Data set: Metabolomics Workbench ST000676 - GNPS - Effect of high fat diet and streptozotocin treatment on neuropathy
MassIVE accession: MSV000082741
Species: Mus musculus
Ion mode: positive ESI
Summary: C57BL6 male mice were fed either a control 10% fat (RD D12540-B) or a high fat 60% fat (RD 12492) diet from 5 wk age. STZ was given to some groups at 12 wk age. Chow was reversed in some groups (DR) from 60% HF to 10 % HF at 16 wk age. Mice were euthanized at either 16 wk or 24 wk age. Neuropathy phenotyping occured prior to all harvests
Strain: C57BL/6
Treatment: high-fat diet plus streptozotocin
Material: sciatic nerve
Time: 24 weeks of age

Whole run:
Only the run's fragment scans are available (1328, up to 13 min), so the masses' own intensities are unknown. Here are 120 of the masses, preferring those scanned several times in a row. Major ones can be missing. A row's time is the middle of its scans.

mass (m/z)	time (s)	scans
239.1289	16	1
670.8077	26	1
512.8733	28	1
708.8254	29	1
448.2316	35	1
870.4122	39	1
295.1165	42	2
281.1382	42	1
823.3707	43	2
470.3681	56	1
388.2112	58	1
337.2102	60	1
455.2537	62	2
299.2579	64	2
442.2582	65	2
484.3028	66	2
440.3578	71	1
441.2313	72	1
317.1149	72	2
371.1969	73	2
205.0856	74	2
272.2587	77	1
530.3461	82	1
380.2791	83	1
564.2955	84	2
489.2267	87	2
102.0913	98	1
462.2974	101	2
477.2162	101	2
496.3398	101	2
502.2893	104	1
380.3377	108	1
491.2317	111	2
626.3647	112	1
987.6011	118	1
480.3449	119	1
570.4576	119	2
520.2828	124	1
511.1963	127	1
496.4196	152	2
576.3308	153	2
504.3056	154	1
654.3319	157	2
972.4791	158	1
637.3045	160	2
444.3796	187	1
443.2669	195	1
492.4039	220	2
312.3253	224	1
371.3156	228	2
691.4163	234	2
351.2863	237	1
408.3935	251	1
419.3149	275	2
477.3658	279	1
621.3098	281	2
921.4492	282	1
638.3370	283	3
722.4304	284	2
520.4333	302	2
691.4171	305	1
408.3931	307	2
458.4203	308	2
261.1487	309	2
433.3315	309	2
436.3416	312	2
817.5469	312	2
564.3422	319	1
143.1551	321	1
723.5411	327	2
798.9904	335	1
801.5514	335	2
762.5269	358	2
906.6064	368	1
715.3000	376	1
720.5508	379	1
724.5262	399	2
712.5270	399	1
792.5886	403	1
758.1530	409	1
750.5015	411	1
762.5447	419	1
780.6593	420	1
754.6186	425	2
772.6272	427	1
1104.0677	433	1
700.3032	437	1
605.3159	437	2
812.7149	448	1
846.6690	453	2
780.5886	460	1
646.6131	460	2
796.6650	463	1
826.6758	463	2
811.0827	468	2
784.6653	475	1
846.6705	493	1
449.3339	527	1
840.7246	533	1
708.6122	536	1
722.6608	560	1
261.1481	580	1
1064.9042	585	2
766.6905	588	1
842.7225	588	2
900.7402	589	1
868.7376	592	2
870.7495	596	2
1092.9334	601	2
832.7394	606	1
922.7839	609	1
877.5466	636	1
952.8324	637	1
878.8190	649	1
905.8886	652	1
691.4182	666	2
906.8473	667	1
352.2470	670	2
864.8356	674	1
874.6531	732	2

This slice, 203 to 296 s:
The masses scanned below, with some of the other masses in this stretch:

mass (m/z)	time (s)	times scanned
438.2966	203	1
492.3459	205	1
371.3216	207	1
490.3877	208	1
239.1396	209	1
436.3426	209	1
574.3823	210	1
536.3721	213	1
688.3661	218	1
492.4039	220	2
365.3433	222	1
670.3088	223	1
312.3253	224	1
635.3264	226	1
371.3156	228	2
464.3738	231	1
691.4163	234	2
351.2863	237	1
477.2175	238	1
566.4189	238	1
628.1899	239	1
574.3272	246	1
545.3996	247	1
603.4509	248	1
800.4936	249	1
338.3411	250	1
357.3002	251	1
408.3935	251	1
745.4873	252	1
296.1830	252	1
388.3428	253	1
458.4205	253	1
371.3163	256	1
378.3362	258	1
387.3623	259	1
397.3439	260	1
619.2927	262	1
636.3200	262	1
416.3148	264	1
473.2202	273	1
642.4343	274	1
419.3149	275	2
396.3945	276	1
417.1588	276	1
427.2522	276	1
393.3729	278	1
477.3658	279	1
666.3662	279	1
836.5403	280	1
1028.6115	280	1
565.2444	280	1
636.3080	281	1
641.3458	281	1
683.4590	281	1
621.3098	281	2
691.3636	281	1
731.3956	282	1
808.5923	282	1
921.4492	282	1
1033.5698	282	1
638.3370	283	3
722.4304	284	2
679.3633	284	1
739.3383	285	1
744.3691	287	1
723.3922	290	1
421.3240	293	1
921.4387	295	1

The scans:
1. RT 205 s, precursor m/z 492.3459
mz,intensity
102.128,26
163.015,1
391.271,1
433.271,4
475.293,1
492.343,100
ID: Mass differences fit C3H9N to 433.271. Small ions: 102.128 C6H16N+.

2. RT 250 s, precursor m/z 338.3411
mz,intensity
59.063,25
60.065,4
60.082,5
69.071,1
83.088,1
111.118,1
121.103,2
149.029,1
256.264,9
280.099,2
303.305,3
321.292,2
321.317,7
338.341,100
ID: The ion is C22H44NO+.

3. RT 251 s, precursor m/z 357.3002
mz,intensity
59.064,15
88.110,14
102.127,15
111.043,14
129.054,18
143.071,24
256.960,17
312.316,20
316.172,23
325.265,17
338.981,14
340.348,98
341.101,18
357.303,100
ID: Small ions: 143.071 C7H11O3+, 102.127 C6H16N+.

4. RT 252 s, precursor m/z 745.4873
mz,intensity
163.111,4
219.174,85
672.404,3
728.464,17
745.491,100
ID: Tentatively CC(C)(C)c1cc(Cn2c(=O)n(Cc3cc(C(C)(C)C)c(O)c(C(C)(C)C)c3)c(=O)n(Cc3cc(C(C)(C)C)c(O)c(C(C)(C)C)c3)c2=O)ccc1O (C44H61N3O6, [M+NH4]+). Class: Benzene and substituted derivatives.
Annotated peaks: 163.111 C11H15O+ | 219.174 C15H23O+ | 728.464 C44H62N3O6+ loss of NH3 | 745.491 C44H65N4O6+ (precursor)
Structure candidates for C44H61N3O6 [M+NH4]+, most likely first: CC(C)(C)c1cc(Cn2c(=O)n(Cc3cc(C(C)(C)C)c(O)c(C(C)(C)C)c3)c(=O)n(Cc3cc(C(C)(C)C)c(O)c(C(C)(C)C)c3)c2=O)ccc1O (67%) | other (33%)

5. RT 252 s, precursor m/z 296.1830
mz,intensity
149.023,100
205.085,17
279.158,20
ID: [M+NH4]+ of C16H22O4; a weak lead is Dibutyl phthalate, CCCCOC(=O)c1ccccc1C(=O)OCCCC or something close to it. Class: Benzene and substituted derivatives.
Annotated peaks: 149.023 C8H5O3+ | 279.158 C16H23O4+ loss of NH3

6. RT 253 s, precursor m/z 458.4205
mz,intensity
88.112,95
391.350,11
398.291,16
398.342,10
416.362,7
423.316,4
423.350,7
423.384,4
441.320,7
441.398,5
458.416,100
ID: Small ions: 88.112 C5H14N+. Ranked ion formulas (unconfirmed): C27H56NO4+ 0.35.

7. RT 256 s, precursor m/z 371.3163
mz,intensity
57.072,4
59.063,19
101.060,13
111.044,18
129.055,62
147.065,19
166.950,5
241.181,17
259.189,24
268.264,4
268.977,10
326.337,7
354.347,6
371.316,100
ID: Tentatively Di(2-ethylhexyl) adipate, CCCCC(CC)COC(=O)CCCCC(=O)OCC(CC)CCCC (C22H42O4, [M+H]+). Class: Fatty Acyls.
Annotated peaks: 101.060 C5H9O2+ | 111.044 C6H7O2+ | 129.055 C6H9O3+ | 147.065 C6H11O4+ | 241.181 C14H25O3+ loss of C8H18O | 259.189 C14H27O4+ loss of C8H16 | 371.316 C22H43O4+ (precursor)
Structure candidates for C22H42O4 [M+H]+, most likely first: Di(2-ethylhexyl) adipate, CCCCC(CC)COC(=O)CCCCC(=O)OCC(CC)CCCC (56%) | Dioctyl adipate, CCCCCCCCOC(=O)CCCCC(=O)OCCCCCCCC (12%) | bis(6-methylheptyl) hexanedioate, CC(C)CCCCCOC(=O)CCCCC(=O)OCCCCCC(C)C (4%) | other (28%)

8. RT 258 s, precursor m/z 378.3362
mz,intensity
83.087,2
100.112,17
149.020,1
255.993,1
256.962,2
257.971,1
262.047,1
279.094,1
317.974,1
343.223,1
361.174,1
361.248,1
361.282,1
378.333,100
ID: The ion is C24H44NO2+. A better scan would help confirm this.
Annotated peaks: 100.112 C6H14N+ | 378.333 C24H44NO2+ (precursor)

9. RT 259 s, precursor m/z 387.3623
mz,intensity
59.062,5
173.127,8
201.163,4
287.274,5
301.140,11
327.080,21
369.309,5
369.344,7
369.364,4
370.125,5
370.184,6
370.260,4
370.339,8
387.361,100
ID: The ion is C27H47O+. A better scan would help confirm this.

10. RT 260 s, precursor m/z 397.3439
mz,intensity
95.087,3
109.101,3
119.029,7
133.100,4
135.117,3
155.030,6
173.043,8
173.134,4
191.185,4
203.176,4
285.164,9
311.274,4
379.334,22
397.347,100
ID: The ion is C28H45O+. A better scan would help confirm this.

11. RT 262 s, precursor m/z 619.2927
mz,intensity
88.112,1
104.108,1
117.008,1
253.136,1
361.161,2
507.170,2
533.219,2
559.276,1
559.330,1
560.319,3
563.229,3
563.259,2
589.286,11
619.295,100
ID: Mass differences fit C4H8 to 563.229. Small ions: 104.108 C5H14NO+, 88.112 C5H14N+.

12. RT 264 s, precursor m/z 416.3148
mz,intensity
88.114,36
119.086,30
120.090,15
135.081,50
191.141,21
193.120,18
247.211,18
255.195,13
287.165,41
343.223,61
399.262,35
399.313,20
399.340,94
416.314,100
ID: The ion is C26H42NO3+. A better scan would help confirm this.

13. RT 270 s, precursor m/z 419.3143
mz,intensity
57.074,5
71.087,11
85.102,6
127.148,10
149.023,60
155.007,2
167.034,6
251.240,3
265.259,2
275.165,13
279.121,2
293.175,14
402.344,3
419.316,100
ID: Likely Diisononyl phthalate, CC(C)CCCCCCOC(=O)c1ccccc1C(=O)OCCCCCCC(C)C or a close isomer (C26H42O4, [M+H]+). Class: Benzene and substituted derivatives.
Annotated peaks: 85.102 C6H13+ | 127.148 C9H19+ | 149.023 C8H5O3+ | 167.034 C8H7O4+ | 275.165 C17H23O3+ loss of C9H20O | 293.175 C17H25O4+ loss of C9H18 | 419.316 C26H43O4+ (precursor)

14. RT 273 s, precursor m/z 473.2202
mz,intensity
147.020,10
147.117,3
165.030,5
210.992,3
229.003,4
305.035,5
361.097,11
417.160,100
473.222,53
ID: Mass differences fit C4H8 to 417.160. Ranked ion formulas (unconfirmed): C23H39O6P2+ 0.15.

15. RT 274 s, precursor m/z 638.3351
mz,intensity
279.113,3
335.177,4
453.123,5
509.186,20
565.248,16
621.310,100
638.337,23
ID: Tentative composition C33H54NO7P2+.
Annotated peaks: 453.123 C21H27O7P2+ loss of C12H27N | 509.186 C25H35O7P2+ loss of C8H19N | 565.248 C29H43O7P2+ loss of C4H11N | 621.310 C33H51O7P2+ loss of NH3 | 638.337 C33H54NO7P2+ (precursor)
Structure candidates for C33H50O7P2 [M+NH4]+, most likely first: CC(C)(C)c1ccc(OP2OCC3(CO2)COP(=O)(Oc2ccc(C(C)(C)C)cc2C(C)(C)C)OC3)c(C(C)(C)C)c1 (39%) | other (61%)

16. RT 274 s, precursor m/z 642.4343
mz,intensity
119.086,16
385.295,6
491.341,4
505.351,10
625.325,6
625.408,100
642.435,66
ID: Mass differences fit NH3 to 625.408. Ranked ion formulas (unconfirmed): C38H60NO7+ 0.73. If right, neutral C38H56O7, [M+NH4]+. If C38H60NO7+: assigned product ions: 625.408 C38H57O7+, 505.351 C30H49O6+, 385.295 C22H41O5+, 119.086 C9H11+.

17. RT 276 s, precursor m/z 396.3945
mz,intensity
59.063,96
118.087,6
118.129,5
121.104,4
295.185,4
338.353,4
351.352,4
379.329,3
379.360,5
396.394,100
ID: Tentative composition C24H50N3O+. Another ion of the same compound would help confirm this.

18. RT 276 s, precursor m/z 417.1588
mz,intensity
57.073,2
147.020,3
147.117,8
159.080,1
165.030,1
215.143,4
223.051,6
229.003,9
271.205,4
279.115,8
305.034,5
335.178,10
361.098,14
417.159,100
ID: Likely CC(C)(C)c1ccc(OP2OCC3(COP(O)OC3)CO2)c(C(C)(C)C)c1 (C19H30O6P2, [M+H]+). Class: Benzene and substituted derivatives.
Annotated peaks: 147.020 C5H8O3P+ | 147.117 C11H15+ | 159.080 C11H11O+ | 215.143 C15H19O+ | 223.051 C11H12O3P+ loss of C8H19O3P | 229.003 C5H11O6P2+ (*OP1OCC2(COP(O)OC2)CO1) | 279.115 C15H20O3P+ loss of C4H11O3P | 305.034 C11H15O6P2+ loss of C8H16 | 335.178 C19H28O3P+ loss of H3O3P | 361.098 C15H23O6P2+ loss of C4H8 | 417.159 C19H31O6P2+ (precursor)
Structure candidates for C19H30O6P2 [M+H]+, most likely first: CC(C)(C)c1ccc(OP2OCC3(COP(O)OC3)CO2)c(C(C)(C)C)c1 (79%) | other (21%)

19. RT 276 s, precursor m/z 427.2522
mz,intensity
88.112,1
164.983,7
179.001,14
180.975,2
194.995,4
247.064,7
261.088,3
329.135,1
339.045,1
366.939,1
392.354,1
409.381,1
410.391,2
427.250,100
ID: Small ions: 88.112 C5H14N+.

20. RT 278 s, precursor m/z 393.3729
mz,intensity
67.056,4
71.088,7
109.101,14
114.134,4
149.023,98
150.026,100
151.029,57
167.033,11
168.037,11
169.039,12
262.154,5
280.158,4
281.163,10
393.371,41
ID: The ion is C26H49O2+. Another ion of the same compound would help confirm this. Some main peaks are unassigned, so the spectrum may be mixed.

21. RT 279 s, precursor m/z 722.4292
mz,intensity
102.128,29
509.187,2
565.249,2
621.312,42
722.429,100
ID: Small ions: 102.128 C6H16N+. Ranked ion formulas (unconfirmed): C35H64NO14+ 0.15.

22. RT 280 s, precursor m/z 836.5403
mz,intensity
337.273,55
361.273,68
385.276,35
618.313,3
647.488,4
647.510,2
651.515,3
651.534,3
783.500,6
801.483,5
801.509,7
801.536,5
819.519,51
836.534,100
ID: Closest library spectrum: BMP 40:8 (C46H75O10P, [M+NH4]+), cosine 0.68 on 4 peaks; too weak to name it.

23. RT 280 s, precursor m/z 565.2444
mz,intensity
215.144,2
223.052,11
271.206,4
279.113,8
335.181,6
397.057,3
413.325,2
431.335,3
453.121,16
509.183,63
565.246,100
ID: Tentative composition C29H43O7P2+.
Annotated peaks: 223.052 C11H12O3P+ | 271.206 C19H27O+ | 335.181 C26H23+ | 397.057 C17H19O7P2+ loss of C12H24 | 453.121 C21H27O7P2+ loss of C8H16 | 509.183 C25H35O7P2+ loss of C4H8 | 565.246 C29H43O7P2+ (precursor)

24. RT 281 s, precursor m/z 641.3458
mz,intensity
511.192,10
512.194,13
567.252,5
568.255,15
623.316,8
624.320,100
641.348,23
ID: Mass differences fit NH3 to 624.320.

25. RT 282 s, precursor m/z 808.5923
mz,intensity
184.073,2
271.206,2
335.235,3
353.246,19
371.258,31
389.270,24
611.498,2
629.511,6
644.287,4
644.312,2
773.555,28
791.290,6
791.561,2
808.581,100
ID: Tentative composition C46H82NO10+.
Annotated peaks: 271.206 C19H27O+ | 335.235 C24H31O+ | 353.246 C24H33O2+ | 371.258 C24H35O3+ | 389.270 C24H37O4+ | 629.511 C40H69O5+ loss of C6H13NO5 | 773.555 C46H77O9+ loss of H2O + NH3 | 791.561 C46H79O10+ loss of NH3

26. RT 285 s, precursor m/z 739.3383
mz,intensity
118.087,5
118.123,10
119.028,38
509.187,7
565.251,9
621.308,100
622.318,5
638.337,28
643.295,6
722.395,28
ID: Small ions: 118.123 C6H16NO+, 118.087 C5H12NO2+.

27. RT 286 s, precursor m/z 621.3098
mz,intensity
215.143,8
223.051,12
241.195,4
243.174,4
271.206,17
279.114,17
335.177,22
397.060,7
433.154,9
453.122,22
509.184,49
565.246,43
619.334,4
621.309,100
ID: C33H51O7P2+; most likely C33H50O7P2 as [M+H]+. No structure assigned. Class: Benzene and substituted derivatives.
Annotated peaks: 215.143 C15H19O+ | 223.051 C11H12O3P+ | 241.195 C18H25+ | 243.174 C17H23O+ | 271.206 C19H27O+ | 279.114 C15H20O3P+ | 335.177 C19H28O3P+ | 397.060 C17H19O7P2+ | 433.154 C19H31O7P2+ loss of C14H20 | 453.122 C21H27O7P2+ loss of C12H24 | 509.184 C25H35O7P2+ loss of C8H16 | 565.246 C29H43O7P2+ loss of C4H8 | 621.309 C33H51O7P2+ (precursor)

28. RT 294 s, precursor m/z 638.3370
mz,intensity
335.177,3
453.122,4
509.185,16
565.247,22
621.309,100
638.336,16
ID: Appears at about the same time as scan 27, and the two masses fit one molecule, C33H50O7P2, as [M+H]+ there and [M+NH4]+ here. So this ion is probably C33H54NO7P2+.
Annotated peaks: 509.185 C25H35O7P2+ loss of C8H19N | 565.247 C29H43O7P2+ loss of C4H11N | 621.309 C33H51O7P2+ loss of NH3 | 638.336 C33H54NO7P2+ (precursor)
Structure candidates for C33H50O7P2 [M+NH4]+, most likely first: CC(C)(C)c1ccc(OP2OCC3(CO2)COP(=O)(Oc2ccc(C(C)(C)C)cc2C(C)(C)C)OC3)c(C(C)(C)C)c1 (39%) | other (61%)

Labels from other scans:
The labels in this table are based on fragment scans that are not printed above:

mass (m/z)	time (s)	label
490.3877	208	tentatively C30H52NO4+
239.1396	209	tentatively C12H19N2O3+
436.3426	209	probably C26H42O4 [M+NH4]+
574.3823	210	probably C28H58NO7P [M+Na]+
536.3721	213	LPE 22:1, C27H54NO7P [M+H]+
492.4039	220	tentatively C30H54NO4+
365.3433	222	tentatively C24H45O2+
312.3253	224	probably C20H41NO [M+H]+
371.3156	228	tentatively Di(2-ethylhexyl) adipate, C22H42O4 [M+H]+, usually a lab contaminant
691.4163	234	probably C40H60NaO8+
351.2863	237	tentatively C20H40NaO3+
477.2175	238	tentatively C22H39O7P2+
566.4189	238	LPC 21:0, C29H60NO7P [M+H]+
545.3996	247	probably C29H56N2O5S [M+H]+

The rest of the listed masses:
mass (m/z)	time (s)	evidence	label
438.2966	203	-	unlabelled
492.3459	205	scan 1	unlabelled
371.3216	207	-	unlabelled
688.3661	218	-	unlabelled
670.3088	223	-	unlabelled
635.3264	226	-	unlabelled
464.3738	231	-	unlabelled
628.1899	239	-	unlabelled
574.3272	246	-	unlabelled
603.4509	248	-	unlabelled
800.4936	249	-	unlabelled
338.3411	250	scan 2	probably C22H44NO+
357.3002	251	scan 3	unlabelled
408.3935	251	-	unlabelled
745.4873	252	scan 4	tentatively CC(C)(C)c1cc(Cn2c(=O)n(Cc3cc(C(C)(C)C)c(O)c(C(C)(C)C)c3)c(=O)n(Cc3cc(C(C)(C)C)c(O)c(C(C)(C)C)c3)c2=O)ccc1O, C44H61N3O6 [M+NH4]+, usually a lab contaminant
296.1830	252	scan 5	tentatively Dibutyl phthalate or an isomer, C16H22O4 [M+NH4]+, usually a lab contaminant
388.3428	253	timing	probably [M+NH4]+ of the molecule that gives 371.3163 (tentatively Di(2-ethylhexyl) adipate), usually a lab contaminant
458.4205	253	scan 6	unlabelled
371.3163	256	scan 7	tentatively Di(2-ethylhexyl) adipate, C22H42O4 [M+H]+, usually a lab contaminant
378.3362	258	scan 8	probably C24H44NO2+
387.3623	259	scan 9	probably C27H47O+
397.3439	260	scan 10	probably C28H45O+
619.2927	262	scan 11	unlabelled
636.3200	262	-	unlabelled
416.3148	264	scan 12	probably C26H42NO3+
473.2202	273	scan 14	unlabelled
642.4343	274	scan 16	unlabelled
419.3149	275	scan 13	likely Diisononyl phthalate or an isomer, C26H42O4 [M+H]+, usually a lab contaminant
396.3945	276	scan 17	tentatively C24H50N3O+
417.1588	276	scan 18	likely CC(C)(C)c1ccc(OP2OCC3(COP(O)OC3)CO2)c(C(C)(C)C)c1, C19H30O6P2 [M+H]+, usually a lab contaminant
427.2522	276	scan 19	unlabelled
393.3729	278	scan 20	probably C26H49O2+ (the spectrum may be mixed)
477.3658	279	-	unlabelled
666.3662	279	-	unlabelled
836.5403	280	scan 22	unlabelled
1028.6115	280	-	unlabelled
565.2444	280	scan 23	tentatively C29H43O7P2+
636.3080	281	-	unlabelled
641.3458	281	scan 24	unlabelled
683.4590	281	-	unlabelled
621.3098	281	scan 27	probably C33H50O7P2 [M+H]+
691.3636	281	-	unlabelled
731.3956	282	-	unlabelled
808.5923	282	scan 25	tentatively C46H82NO10+
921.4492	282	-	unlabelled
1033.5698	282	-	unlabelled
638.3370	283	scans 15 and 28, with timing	probably [M+NH4]+ of the molecule that gives 621.3098 (C33H50O7P2)
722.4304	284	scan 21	unlabelled
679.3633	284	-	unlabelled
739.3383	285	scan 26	unlabelled
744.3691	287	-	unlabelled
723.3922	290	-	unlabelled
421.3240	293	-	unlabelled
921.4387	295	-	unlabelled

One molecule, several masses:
- At 256 s, 2 masses probably come from one molecule, tentatively Di(2-ethylhexyl) adipate (C22H42O4), usually a lab contaminant: 371.3163 [M+H]+ and 388.3428 [M+NH4]+.
- At 281 s, 2 masses probably come from one molecule, C33H50O7P2: 621.3098 [M+H]+ and 638.3370 [M+NH4]+.